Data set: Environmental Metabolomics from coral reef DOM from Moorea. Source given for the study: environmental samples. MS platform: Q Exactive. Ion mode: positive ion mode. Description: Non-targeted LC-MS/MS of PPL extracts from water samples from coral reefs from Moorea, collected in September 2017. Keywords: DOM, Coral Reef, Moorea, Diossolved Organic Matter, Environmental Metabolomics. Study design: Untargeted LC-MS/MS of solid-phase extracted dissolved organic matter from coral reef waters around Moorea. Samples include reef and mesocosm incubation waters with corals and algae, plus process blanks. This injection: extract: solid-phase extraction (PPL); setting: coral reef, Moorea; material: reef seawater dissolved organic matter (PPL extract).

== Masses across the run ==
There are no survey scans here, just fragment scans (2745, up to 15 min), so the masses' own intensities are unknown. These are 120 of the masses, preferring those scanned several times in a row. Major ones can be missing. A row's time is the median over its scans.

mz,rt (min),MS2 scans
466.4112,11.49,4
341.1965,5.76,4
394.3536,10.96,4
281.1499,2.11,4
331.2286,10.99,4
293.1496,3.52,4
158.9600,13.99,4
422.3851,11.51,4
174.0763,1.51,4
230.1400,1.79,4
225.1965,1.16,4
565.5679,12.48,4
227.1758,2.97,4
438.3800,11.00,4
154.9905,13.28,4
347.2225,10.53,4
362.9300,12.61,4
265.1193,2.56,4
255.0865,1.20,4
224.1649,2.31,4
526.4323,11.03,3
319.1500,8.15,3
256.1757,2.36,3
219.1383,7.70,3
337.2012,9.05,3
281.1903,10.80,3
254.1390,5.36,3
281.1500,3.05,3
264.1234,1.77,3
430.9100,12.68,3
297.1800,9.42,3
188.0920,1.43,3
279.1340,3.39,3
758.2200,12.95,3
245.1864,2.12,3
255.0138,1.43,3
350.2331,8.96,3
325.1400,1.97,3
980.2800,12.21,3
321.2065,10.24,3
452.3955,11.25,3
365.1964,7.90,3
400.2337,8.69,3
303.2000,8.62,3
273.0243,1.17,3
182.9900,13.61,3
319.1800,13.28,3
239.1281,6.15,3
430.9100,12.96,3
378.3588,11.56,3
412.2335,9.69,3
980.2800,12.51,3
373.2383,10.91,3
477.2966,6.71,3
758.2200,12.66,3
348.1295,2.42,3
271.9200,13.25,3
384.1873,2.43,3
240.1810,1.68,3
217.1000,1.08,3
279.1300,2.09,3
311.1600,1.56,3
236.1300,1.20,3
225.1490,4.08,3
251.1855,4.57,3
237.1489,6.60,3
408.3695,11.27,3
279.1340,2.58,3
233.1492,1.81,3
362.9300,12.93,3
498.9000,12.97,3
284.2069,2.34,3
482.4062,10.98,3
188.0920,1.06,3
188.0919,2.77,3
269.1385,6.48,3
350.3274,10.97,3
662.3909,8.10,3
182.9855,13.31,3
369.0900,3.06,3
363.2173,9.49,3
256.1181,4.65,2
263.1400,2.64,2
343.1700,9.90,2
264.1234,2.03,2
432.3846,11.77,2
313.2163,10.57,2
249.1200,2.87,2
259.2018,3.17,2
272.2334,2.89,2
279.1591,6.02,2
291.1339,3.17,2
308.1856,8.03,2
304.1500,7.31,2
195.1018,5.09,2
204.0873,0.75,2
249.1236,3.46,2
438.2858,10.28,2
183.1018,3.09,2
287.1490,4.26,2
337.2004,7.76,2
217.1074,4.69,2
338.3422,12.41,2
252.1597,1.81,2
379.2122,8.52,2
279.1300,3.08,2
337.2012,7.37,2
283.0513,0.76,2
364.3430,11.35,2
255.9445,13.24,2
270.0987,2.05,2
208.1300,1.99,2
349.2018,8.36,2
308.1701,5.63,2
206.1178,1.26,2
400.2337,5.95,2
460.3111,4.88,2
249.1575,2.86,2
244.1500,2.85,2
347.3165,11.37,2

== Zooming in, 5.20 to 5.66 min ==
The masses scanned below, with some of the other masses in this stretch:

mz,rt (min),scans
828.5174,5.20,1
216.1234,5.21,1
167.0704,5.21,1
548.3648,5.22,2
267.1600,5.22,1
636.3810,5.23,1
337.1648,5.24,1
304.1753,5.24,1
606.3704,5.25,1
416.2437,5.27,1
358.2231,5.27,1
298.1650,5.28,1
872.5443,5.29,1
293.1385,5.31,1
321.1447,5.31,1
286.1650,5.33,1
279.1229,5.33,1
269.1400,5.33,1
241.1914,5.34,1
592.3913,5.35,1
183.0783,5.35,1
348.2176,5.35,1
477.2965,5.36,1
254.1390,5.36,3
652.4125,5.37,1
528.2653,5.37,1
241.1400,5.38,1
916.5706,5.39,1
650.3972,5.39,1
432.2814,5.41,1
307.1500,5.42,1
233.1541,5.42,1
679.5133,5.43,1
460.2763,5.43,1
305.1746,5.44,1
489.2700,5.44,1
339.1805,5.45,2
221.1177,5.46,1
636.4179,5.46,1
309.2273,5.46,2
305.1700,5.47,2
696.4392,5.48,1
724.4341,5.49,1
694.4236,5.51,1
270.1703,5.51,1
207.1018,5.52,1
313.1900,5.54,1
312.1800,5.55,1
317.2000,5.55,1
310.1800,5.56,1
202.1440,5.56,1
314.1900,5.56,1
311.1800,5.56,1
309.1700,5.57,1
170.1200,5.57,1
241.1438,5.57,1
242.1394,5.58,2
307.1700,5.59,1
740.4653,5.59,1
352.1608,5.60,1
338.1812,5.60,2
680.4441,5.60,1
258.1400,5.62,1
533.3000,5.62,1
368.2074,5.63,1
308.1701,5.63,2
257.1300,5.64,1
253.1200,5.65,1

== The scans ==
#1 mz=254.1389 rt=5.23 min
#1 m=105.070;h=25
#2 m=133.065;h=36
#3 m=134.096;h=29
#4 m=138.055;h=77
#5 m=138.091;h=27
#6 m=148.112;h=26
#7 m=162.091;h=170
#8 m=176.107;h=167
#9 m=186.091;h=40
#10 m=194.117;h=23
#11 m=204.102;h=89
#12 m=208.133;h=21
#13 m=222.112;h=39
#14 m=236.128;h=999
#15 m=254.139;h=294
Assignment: C13H20NO4+; most likely C13H19NO4 as [M+H]+. No structure assigned.
Assigned peaks:
- 254.139: precursor
- 236.128: C13H18NO3+ (loss of H2O)
- 204.102: C12H14NO2+
- 176.107: C11H14NO+ (loss of C2H6O3)
- 162.091: C10H12NO+ (loss of C3H8O3)
- 138.055: C7H8NO2+ (loss of C6H12O2)

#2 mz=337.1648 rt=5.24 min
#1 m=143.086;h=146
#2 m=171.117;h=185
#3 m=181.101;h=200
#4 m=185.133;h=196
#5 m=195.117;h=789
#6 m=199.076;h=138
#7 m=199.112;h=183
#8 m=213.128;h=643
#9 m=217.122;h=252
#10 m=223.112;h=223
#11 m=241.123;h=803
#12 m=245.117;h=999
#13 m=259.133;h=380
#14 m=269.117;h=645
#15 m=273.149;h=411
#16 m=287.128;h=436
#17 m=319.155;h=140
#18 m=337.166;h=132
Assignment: C18H25O6+; most likely C18H24O6 as [M+H]+. No structure assigned.
Assigned peaks:
- 337.166: precursor
- 319.155: C18H23O5+ (loss of H2O)
- 287.128: C17H19O4+
- 273.149: C17H21O3+ (loss of CH2O2 + H2O)
- 269.117: C17H17O3+
- 259.133: C16H19O3+ (loss of C2H6O3)
- 245.117: C15H17O3+ (loss of C3H8O3)
- 241.123: C16H17O2+
- 223.112: C16H15O+
- 217.122: C14H17O2+ (loss of C4H8O4)
- 213.128: C15H17O+ (loss of C3H8O5)
- 199.112: C14H15O+ (loss of C4H10O5)
- 195.117: C15H15+
- 185.133: C14H17+ (loss of C4H8O6)
- 181.101: C14H13+
- 171.117: C13H15+ (loss of C5H10O6)
- 143.086: C11H11+ (loss of C7H14O6)

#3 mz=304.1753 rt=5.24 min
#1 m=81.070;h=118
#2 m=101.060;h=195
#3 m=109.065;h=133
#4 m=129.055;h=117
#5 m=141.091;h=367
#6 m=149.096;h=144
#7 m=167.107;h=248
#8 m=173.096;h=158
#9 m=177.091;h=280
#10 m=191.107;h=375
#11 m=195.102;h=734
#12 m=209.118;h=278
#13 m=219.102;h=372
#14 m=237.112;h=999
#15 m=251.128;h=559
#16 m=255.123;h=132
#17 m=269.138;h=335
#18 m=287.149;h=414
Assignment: C14H26NO6+; most likely C14H22O6 as [M+NH4]+. No structure assigned.
Assigned peaks:
- 287.149: C14H23O6+ (loss of NH3)
- 269.138: C14H21O5+ (loss of H2O + NH3)
- 255.123: C13H19O5+
- 251.128: C14H19O4+ (loss of 2 H2O + NH3)
- 237.112: C13H17O4+
- 219.102: C13H15O3+
- 209.118: C12H17O3+
- 195.102: C11H15O3+
- 191.107: C12H15O2+
- 177.091: C11H13O2+
- 173.096: C12H13O+
- 167.107: C10H15O2+ (loss of C4H11NO4)
- 149.096: C10H13O+
- 141.091: C8H13O2+ (loss of C6H13NO4)
- 129.055: C6H9O3+ (loss of C8H17NO3)
- 109.065: C7H9O+ (loss of C7H17NO5)
- 101.060: C5H9O2+
- 81.070: C6H9+

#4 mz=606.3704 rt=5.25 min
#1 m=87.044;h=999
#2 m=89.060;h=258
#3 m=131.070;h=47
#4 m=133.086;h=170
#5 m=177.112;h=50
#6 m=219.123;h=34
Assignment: C26H56NO14+; most likely C26H52O14 as [M+NH4]+. No structure assigned.
Assigned peaks:
- 177.112: C8H17O4+
- 133.086: C6H13O3+
- 131.070: C6H11O3+
- 89.060: C4H9O2+
- 87.044: C4H7O2+
Ranked candidates for C26H52O14 [M+NH4]+:
- CC(=O)OCCOCCOCCOCCOCCOCCOCCOCCOCCOCCOCCOCCO (in silico), p=23%
- none of these, p=77%

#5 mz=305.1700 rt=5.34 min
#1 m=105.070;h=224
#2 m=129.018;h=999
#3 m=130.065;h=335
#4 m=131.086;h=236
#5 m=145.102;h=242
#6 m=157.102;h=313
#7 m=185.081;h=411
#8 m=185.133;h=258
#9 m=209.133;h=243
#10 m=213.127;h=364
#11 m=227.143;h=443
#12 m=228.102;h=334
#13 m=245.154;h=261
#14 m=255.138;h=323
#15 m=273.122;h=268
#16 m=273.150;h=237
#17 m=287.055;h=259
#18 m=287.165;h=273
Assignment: By mass alone: 157.102 C12H13+, 130.065 C9H8N+, 129.018 C5H5O4+, 105.070 C8H9+. Possible markers: 130.065 (indole methylene). Formula: undetermined. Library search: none.

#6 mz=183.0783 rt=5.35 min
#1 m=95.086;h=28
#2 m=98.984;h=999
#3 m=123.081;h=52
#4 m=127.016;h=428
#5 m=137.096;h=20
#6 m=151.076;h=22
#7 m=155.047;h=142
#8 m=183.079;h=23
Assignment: Best structure, with high confidence: Triethyl phosphate, CCOP(=O)(OCC)OCC (C6H15O4P, [M+H]+).
Assigned peaks:
- 183.079: precursor
- 155.047: C4H12O4P+ (loss of C2H4)
- 127.016: C2H8O4P+ (loss of C4H8)
- 98.984: H4O4P+ (loss of C6H12)
Ranked candidates for C6H15O4P [M+H]+:
- Triethyl phosphate, CCOP(=O)(OCC)OCC, p=98%
- none of these, p=2%

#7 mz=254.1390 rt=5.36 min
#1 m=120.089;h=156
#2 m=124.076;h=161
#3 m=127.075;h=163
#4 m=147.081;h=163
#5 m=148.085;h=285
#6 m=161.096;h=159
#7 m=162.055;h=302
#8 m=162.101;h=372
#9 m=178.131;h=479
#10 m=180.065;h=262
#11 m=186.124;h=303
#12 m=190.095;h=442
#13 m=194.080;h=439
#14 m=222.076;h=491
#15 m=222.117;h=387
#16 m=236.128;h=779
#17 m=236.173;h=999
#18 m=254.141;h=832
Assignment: Losses from the precursor: H2O to 236.128. By mass alone: 127.075 C7H11O2+, 124.076 C7H10NO+. Formula: undetermined. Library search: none.

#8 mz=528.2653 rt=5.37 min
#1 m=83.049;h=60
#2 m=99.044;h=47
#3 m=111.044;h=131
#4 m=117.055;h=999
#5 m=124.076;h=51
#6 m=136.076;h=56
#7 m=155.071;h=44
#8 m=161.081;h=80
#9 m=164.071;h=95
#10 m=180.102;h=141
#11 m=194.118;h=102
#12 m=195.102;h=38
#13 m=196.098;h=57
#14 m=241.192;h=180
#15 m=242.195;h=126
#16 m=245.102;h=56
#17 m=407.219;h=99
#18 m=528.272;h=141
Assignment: By mass alone: 161.081 C7H13O4+, 136.076 C8H10NO+, 124.076 C7H10NO+, 117.055 C5H9O3+, 111.044 C6H7O2+, 83.049 C5H7O+. Formula: undetermined. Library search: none.

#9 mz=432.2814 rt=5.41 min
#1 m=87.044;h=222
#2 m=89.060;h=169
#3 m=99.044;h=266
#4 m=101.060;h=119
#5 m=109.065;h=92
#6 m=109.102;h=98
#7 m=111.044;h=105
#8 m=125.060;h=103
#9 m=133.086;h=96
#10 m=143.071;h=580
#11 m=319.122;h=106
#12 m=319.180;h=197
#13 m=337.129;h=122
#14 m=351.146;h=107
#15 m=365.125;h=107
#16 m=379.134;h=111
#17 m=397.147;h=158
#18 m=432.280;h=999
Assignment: Best ion formula, uncertain: C18H42NO10+.
Assigned peaks:
- 432.280: precursor
- 143.071: C7H11O3+
- 133.086: C6H13O3+
- 125.060: C7H9O2+
- 111.044: C6H7O2+
- 109.102: C8H13+
- 109.065: C7H9O+
- 101.060: C5H9O2+
- 99.044: C5H7O2+
- 89.060: C4H9O2+
- 87.044: C4H7O2+

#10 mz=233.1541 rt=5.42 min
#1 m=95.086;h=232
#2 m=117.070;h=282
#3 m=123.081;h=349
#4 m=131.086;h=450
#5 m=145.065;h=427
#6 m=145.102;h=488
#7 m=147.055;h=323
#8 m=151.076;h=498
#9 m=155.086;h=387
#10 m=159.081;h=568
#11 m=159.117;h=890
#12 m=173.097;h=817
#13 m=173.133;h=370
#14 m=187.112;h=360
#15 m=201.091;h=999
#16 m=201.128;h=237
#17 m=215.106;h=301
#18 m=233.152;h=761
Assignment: Losses from the precursor: CH4O to 201.128, C2H6O to 187.112, C2H4O2 to 173.133. By mass alone: 173.133 C13H17+, 159.117 C12H15+, 151.076 C9H11O2+, 123.081 C8H11O+, 117.070 C9H9+, 95.086 C7H11+. Formula: undetermined. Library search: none.

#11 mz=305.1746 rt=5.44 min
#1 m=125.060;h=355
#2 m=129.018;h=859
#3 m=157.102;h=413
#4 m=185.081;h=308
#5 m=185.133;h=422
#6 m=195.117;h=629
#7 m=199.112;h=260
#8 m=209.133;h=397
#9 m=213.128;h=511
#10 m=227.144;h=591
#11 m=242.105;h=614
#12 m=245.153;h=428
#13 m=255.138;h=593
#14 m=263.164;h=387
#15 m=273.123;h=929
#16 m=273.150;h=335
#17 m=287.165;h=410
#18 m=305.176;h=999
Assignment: Best ion formula, uncertain: C18H25O4+.
Assigned peaks:
- 305.176: precursor
- 287.165: C18H23O3+ (loss of H2O)
- 263.164: C16H23O3+ (loss of C2H2O)
- 255.138: C17H19O2+
- 245.153: C16H21O2+ (loss of C2H4O2)
- 227.144: C16H19O+ (loss of C2H6O3)
- 213.128: C15H17O+ (loss of C3H8O3)
- 209.133: C16H17+
- 199.112: C14H15O+ (loss of C4H10O3)
- 195.117: C15H15+
- 185.133: C14H17+ (loss of C4H8O4)
- 185.081: C9H13O4+ (loss of C9H12)
- 157.102: C12H13+ (loss of C6H12O4)
- 129.018: C5H5O4+ (loss of C13H20)
- 125.060: C7H9O2+ (loss of C11H16O2)

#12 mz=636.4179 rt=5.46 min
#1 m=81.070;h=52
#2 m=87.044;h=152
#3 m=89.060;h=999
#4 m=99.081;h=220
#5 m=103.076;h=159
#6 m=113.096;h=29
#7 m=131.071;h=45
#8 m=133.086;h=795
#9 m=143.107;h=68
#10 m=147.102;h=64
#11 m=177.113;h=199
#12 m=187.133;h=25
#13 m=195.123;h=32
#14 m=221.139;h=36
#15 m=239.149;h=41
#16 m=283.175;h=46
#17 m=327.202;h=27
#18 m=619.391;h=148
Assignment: C28H62NO14+; most likely C28H58O14 as [M+NH4]+. No structure assigned.
Assigned peaks:
- 619.391: C28H59O14+ (loss of NH3)
- 283.175: C12H27O7+
- 239.149: C10H23O6+
- 177.113: C8H17O4+
- 147.102: C7H15O3+
- 143.107: C8H15O2+
- 133.086: C6H13O3+
- 131.071: C6H11O3+
- 103.076: C5H11O2+
- 99.081: C6H11O+
- 89.060: C4H9O2+
- 87.044: C4H7O2+
- 81.070: C6H9+

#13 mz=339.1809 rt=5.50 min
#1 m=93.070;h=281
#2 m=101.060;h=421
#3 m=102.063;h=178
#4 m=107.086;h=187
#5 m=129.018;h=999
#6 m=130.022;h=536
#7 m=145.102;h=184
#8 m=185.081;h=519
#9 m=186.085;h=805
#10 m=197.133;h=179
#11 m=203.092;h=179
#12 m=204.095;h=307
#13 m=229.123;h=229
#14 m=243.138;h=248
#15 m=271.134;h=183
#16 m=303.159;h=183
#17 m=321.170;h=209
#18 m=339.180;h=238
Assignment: C18H27O6+; most likely C18H26O6 as [M+H]+. No structure assigned.
Assigned peaks:
- 339.180: precursor
- 321.170: C18H25O5+ (loss of H2O)
- 303.159: C18H23O4+ (loss of 2 H2O)
- 271.134: C17H19O3+
- 243.138: C16H19O2+
- 229.123: C15H17O2+
- 203.092: C9H15O5+ (loss of C9H12O)
- 197.133: C15H17+
- 185.081: C9H13O4+ (loss of C9H14O2)
- 129.018: C5H5O4+
- 107.086: C8H11+
- 101.060: C5H9O2+
- 93.070: C7H9+

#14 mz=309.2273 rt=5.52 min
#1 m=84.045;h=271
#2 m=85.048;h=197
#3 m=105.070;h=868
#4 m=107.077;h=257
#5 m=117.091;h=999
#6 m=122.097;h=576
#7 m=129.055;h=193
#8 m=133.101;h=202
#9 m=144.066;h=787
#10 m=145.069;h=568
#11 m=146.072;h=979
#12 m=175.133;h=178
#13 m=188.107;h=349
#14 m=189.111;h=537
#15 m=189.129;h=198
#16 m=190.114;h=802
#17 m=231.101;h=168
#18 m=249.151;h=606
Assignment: Composition C15H33O6+; not identified further. This scan alone may not settle the call. Much of the strong signal is not assigned to this ion.

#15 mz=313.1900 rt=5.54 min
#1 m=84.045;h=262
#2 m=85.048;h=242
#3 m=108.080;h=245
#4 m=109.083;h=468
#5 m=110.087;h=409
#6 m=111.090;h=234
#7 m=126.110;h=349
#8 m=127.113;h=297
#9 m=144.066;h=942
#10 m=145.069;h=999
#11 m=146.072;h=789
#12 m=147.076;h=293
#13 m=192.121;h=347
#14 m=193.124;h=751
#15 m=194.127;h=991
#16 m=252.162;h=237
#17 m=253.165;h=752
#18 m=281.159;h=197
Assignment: By mass alone: 84.045 C4H6NO+. Possible markers: 84.045 (glutamate or glutamine fragment). Formula: undetermined. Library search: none.

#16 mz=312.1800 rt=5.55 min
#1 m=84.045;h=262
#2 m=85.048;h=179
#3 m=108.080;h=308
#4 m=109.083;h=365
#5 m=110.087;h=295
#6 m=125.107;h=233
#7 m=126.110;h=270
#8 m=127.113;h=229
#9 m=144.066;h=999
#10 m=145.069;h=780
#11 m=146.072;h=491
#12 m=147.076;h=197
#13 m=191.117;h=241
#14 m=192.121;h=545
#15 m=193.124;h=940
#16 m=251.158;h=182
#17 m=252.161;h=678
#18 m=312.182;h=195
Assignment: By mass alone: 144.066 C6H10NO3+, 84.045 C4H6NO+. Possible markers: 84.045 (glutamate or glutamine fragment). Formula: undetermined. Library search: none.

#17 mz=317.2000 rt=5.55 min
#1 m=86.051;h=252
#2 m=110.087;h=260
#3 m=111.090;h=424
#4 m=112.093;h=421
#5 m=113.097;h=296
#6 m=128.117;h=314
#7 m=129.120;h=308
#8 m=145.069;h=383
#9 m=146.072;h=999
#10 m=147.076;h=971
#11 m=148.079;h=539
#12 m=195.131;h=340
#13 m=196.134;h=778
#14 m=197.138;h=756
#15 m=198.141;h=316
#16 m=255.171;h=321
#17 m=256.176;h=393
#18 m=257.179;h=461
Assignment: Losses from the precursor: C2H4O2 to 257.179. Formula: undetermined. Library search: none.

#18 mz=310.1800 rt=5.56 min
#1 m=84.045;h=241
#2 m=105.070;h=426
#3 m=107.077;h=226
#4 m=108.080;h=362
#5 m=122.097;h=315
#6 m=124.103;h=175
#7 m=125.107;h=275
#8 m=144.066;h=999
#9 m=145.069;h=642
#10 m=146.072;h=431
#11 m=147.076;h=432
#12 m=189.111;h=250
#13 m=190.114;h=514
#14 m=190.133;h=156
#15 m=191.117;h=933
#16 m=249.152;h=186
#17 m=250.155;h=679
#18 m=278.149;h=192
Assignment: By mass alone: 122.097 C8H12N+, 105.070 C8H9+, 84.045 C4H6NO+. Possible markers: 84.045 (glutamate or glutamine fragment). Formula: undetermined. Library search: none.

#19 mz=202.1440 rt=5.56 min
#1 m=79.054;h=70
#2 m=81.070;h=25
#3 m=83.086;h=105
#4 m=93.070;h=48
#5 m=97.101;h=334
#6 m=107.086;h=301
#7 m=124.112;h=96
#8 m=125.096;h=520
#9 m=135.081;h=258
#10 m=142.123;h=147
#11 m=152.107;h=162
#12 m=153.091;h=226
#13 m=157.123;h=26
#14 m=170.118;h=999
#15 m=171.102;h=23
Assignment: Composition C10H20NO3+; not identified further.
Assigned peaks:
- 170.118: C9H16NO2+ (loss of CH4O)
- 153.091: C9H13O2+
- 152.107: C9H14NO+
- 142.123: C8H16NO+ (loss of C2H4O2)
- 135.081: C9H11O+
- 125.096: C8H13O+ (loss of C2H7NO2)
- 124.112: C8H14N+ (loss of C2H6O3)
- 107.086: C8H11+
- 97.101: C7H13+ (loss of C3H7NO3)
- 93.070: C7H9+
- 83.086: C6H11+ (loss of C4H9NO3)
- 79.054: C6H7+

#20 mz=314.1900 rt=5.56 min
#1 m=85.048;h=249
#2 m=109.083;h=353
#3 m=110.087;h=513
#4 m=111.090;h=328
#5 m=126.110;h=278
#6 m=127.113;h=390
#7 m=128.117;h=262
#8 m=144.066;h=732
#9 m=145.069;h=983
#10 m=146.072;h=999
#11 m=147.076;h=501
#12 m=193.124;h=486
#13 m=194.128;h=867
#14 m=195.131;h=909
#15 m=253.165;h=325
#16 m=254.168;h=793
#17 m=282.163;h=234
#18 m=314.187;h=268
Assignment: Losses from the precursor: C2H4O2 to 254.168. Formula: undetermined. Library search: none.

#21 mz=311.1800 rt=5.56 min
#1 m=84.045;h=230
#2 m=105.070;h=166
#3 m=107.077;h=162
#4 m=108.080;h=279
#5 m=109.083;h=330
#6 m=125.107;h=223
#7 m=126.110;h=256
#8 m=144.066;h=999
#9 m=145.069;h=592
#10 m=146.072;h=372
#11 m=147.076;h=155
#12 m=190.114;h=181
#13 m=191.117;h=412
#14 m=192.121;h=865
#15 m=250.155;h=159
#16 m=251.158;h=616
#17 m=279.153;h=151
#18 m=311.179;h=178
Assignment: Losses from the precursor: C2H4O2 to 251.158. By mass alone: 105.070 C8H9+, 84.045 C4H6NO+. Possible markers: 84.045 (glutamate or glutamine fragment). Formula: undetermined. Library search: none.

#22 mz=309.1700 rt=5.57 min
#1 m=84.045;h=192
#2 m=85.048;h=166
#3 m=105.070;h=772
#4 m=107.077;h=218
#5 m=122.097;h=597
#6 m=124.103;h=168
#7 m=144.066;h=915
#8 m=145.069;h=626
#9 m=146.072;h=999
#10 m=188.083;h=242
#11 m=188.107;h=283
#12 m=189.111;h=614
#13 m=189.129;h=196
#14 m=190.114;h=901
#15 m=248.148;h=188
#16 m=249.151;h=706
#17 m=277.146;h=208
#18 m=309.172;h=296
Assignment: Composition C17H25O5+; not identified further. This scan alone may not settle the call. Much of the strong signal is not assigned to this ion.

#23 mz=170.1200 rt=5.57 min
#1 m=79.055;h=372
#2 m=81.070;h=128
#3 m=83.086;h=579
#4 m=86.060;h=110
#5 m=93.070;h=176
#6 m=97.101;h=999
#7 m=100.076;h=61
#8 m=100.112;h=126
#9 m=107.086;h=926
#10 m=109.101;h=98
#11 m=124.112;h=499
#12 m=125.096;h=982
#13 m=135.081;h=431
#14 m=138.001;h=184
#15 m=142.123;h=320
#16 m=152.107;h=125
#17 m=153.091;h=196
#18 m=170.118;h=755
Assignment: C9H16NO2+; most likely C9H15NO2 as [M+H]+. No structure assigned.
Assigned peaks:
- 170.118: precursor
- 153.091: C9H13O2+ (loss of NH3)
- 152.107: C9H14NO+ (loss of H2O)
- 142.123: C8H16NO+ (loss of CO)
- 135.081: C9H11O+ (loss of H2O + NH3)
- 125.096: C8H13O+ (loss of CH3NO)
- 124.112: C8H14N+ (loss of CH2O2)
- 109.101: C8H13+ (loss of CH3NO2)
- 107.086: C8H11+ (loss of CH5NO2)
- 100.112: C6H14N+ (loss of C3H2O2)
- 100.076: C5H10NO+ (loss of C4H6O)
- 97.101: C7H13+ (loss of C2H3NO2)
- 93.070: C7H9+ (loss of C2H7NO2)
- 86.060: C4H8NO+ (loss of C5H8O)
- 83.086: C6H11+ (loss of C3H5NO2)
- 81.070: C6H9+ (loss of C3H7NO2)
- 79.055: C6H7+ (loss of C3H9NO2)

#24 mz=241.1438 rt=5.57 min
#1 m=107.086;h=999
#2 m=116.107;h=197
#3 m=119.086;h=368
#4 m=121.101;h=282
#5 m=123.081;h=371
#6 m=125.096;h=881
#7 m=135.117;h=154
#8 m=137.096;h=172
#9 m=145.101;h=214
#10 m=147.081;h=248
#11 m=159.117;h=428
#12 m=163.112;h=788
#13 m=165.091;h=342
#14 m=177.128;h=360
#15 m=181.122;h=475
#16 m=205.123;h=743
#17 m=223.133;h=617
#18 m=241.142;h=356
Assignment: C13H21O4+; most likely C13H20O4 as [M+H]+. No structure assigned.
Assigned peaks:
- 241.142: precursor
- 223.133: C13H19O3+ (loss of H2O)
- 205.123: C13H17O2+ (loss of 2 H2O)
- 181.122: C11H17O2+ (loss of C2H4O2)
- 177.128: C12H17O+ (loss of CH2O2 + H2O)
- 165.091: C10H13O2+ (loss of C3H8O2)
- 163.112: C11H15O+ (loss of C2H6O3)
- 159.117: C12H15+
- 147.081: C10H11O+
- 137.096: C9H13O+ (loss of C4H8O3)
- 135.117: C10H15+ (loss of C3H6O4)
- 125.096: C8H13O+ (loss of C5H8O3)
- 123.081: C8H11O+ (loss of C5H10O3)
- 121.101: C9H13+ (loss of C4H8O4)
- 119.086: C9H11+ (loss of C4H10O4)
- 107.086: C8H11+ (loss of C5H10O4)

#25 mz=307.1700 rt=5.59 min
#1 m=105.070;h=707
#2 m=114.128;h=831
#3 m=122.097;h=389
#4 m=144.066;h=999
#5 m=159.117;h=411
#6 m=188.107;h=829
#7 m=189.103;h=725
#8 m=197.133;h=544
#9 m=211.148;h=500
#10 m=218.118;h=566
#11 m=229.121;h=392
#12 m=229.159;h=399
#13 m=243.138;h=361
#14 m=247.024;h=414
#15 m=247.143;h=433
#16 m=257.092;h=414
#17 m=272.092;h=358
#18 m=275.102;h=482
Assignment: Likely calcium adduct ion: CaC15H27N2O2+.

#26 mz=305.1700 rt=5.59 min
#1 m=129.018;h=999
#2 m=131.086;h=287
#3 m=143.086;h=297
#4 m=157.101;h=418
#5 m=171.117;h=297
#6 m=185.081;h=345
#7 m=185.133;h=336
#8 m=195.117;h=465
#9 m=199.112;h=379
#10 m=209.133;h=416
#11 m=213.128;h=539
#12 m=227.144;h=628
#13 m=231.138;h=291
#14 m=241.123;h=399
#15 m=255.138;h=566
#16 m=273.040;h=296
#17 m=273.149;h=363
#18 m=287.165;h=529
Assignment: By mass alone: 171.117 C13H15+, 157.101 C12H13+, 143.086 C11H11+, 129.018 C5H5O4+. Formula: undetermined. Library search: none.

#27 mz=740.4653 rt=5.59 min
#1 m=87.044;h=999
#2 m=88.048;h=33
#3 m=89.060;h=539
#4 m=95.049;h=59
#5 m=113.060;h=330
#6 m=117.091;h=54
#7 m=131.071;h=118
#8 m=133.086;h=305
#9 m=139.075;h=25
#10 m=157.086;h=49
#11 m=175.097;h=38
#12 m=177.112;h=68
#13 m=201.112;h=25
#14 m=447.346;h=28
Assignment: Tentatively HO-PEG16-OH, OCCOCCOCCOCCOCCOCCOCCOCCOCCOCCOCCOCCOCCOCCOCCOCCO (C32H66O17, [M+NH4]+).
Assigned peaks:
- 177.112: C8H17O4+
- 157.086: C8H13O3+
- 133.086: C6H13O3+
- 131.071: C6H11O3+
- 117.091: C6H13O2+
- 113.060: C6H9O2+
- 95.049: C6H7O+
- 89.060: C4H9O2+
- 87.044: C4H7O2+
Ranked candidates for C32H66O17 [M+NH4]+:
- HO-PEG16-OH, OCCOCCOCCOCCOCCOCCOCCOCCOCCOCCOCCOCCOCCOCCOCCOCCO, p=60%
- CCOC(O)COCCOCCOCCOCCOCCOCCOCCOCCOCCOCCOCCOCCOCCOCCO, p=5%
- none of these, p=35%

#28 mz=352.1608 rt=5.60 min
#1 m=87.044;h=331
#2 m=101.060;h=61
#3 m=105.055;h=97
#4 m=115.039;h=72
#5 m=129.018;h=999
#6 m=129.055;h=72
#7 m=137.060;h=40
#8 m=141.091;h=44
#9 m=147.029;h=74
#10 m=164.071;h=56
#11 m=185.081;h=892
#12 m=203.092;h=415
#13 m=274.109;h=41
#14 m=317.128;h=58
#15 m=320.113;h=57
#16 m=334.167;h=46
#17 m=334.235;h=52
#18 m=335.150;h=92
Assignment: Tentatively CCCCOC(=O)COC(=O)C(O)(CC(=O)OC)CC(=O)OC or a related isomer (C14H22O9, [M+NH4]+). Class: Carboxylic acids and derivatives.
Assigned peaks:
- 203.092: C9H15O5+ (loss of C5H11NO4)
- 185.081: C9H13O4+ (loss of C5H13NO5)
- 164.071: C9H10NO2+
- 147.029: C5H7O5+
- 141.091: C8H13O2+
- 129.055: C6H9O3+
- 129.018: C5H5O4+
- 115.039: C5H7O3+
- 105.055: C4H9O3+
- 101.060: C5H9O2+
- 87.044: C4H7O2+

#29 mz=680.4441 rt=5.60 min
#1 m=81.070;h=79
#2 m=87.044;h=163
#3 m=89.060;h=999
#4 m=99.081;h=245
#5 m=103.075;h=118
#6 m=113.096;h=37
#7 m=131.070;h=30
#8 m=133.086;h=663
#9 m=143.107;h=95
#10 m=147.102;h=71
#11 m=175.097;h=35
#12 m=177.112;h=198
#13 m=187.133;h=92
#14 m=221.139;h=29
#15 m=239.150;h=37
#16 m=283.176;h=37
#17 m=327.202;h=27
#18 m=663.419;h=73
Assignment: Tentatively OCCOCCOCCOCCOCCOCCOCCCCOCCOCCOCCOCCOCCOCCOCCO or a related isomer (C30H62O15, [M+NH4]+).
Assigned peaks:
- 187.133: C10H19O3+
- 177.112: C8H17O4+
- 147.102: C7H15O3+
- 143.107: C8H15O2+
- 133.086: C6H13O3+
- 103.075: C5H11O2+
- 99.081: C6H11O+
- 89.060: C4H9O2+
- 87.044: C4H7O2+
- 81.070: C6H9+

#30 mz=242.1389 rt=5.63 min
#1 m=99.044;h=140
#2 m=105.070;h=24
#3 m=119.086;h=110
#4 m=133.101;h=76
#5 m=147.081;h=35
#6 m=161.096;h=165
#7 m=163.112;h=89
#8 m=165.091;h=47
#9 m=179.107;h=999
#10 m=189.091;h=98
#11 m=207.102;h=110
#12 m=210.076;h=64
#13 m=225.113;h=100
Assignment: Composition C12H20NO4+; not identified further.
Assigned peaks:
- 225.113: C12H17O4+ (loss of NH3)
- 207.102: C12H15O3+ (loss of H2O + NH3)
- 189.091: C12H13O2+ (loss of 2 H2O + NH3)
- 179.107: C11H15O2+ (loss of CH5NO2)
- 165.091: C10H13O2+ (loss of C2H7NO2)
- 163.112: C11H15O+ (loss of CH5NO3)
- 161.096: C11H13O+
- 133.101: C10H13+ (loss of C2H7NO4)
- 119.086: C9H11+ (loss of C3H9NO4)
- 99.044: C5H7O2+ (loss of C7H13NO2)

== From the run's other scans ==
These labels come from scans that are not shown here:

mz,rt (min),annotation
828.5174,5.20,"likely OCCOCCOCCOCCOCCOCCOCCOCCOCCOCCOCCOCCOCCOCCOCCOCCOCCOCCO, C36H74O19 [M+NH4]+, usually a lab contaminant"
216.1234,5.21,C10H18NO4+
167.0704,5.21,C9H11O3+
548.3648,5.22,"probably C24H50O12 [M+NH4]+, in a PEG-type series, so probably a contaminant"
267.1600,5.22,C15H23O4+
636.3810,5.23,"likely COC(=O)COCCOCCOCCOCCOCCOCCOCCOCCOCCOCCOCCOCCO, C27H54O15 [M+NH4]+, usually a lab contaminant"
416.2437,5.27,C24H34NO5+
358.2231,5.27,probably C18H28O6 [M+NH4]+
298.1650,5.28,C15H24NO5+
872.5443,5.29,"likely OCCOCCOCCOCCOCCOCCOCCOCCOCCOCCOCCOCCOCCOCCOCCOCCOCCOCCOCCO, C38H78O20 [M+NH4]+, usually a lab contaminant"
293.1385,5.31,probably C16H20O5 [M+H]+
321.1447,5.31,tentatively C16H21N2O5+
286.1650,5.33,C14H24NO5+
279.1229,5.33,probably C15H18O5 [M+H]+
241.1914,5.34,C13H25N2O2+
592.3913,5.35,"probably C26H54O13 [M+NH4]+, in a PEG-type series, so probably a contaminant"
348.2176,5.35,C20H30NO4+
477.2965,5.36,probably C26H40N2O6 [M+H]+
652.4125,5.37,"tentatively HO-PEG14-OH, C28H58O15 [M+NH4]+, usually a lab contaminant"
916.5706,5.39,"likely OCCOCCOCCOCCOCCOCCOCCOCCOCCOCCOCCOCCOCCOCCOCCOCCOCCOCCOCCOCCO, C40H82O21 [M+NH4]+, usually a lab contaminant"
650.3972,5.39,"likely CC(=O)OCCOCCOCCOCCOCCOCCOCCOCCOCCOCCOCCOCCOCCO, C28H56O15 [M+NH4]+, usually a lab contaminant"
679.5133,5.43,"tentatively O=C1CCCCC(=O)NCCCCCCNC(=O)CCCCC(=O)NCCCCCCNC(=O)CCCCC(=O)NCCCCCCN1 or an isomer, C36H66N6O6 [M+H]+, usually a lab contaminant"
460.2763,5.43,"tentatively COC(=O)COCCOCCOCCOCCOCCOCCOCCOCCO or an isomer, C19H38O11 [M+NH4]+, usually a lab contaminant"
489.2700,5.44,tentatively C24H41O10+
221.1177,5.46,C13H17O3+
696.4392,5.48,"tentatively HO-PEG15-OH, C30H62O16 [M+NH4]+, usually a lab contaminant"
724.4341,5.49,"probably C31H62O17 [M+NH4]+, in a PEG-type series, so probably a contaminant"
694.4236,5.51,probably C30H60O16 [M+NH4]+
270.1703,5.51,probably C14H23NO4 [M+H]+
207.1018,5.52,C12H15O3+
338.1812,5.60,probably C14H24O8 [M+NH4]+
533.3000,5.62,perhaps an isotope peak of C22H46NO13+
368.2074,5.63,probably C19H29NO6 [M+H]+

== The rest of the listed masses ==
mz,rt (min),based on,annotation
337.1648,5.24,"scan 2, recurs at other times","probably C18H24O6 [M+H]+ (perhaps background, or a peak's tail)"
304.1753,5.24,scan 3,probably C14H22O6 [M+NH4]+
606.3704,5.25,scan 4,probably C26H52O14 [M+NH4]+
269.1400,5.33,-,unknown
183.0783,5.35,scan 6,"Triethyl phosphate, C6H15O4P [M+H]+, usually a lab contaminant"
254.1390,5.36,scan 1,probably C13H19NO4 [M+H]+
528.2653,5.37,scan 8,unknown
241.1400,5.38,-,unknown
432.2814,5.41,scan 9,tentatively C18H42NO10+
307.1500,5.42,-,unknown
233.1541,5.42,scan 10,unknown
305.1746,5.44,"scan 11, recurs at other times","tentatively C18H25O4+ (perhaps background, or a peak's tail)"
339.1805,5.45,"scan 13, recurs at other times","probably C18H26O6 [M+H]+ (perhaps background, or a peak's tail)"
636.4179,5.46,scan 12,"probably C28H58O14 [M+NH4]+, in a PEG-type series, so probably a contaminant"
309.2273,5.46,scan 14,probably C15H33O6+ (the spectrum may be mixed)
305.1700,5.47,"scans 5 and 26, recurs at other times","unknown (perhaps background, or a peak's tail)"
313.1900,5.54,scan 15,unknown
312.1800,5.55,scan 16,unknown
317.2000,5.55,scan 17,unknown
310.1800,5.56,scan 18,unknown
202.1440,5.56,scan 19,C10H20NO3+
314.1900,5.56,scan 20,unknown
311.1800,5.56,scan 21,unknown
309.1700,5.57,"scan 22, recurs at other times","probably C17H25O5+ (the spectrum may be mixed) (perhaps background, or a peak's tail)"
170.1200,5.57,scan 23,probably C9H15NO2 [M+H]+
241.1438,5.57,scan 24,probably C13H20O4 [M+H]+
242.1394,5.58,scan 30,C12H20NO4+
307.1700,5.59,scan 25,probably a calcium adduct ion
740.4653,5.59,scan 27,"tentatively HO-PEG16-OH, C32H66O17 [M+NH4]+, usually a lab contaminant"
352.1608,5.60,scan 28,"tentatively CCCCOC(=O)COC(=O)C(O)(CC(=O)OC)CC(=O)OC or an isomer, C14H22O9 [M+NH4]+, usually a lab contaminant"
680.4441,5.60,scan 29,"tentatively OCCOCCOCCOCCOCCOCCOCCCCOCCOCCOCCOCCOCCOCCOCCO or an isomer, C30H62O15 [M+NH4]+, usually a lab contaminant"
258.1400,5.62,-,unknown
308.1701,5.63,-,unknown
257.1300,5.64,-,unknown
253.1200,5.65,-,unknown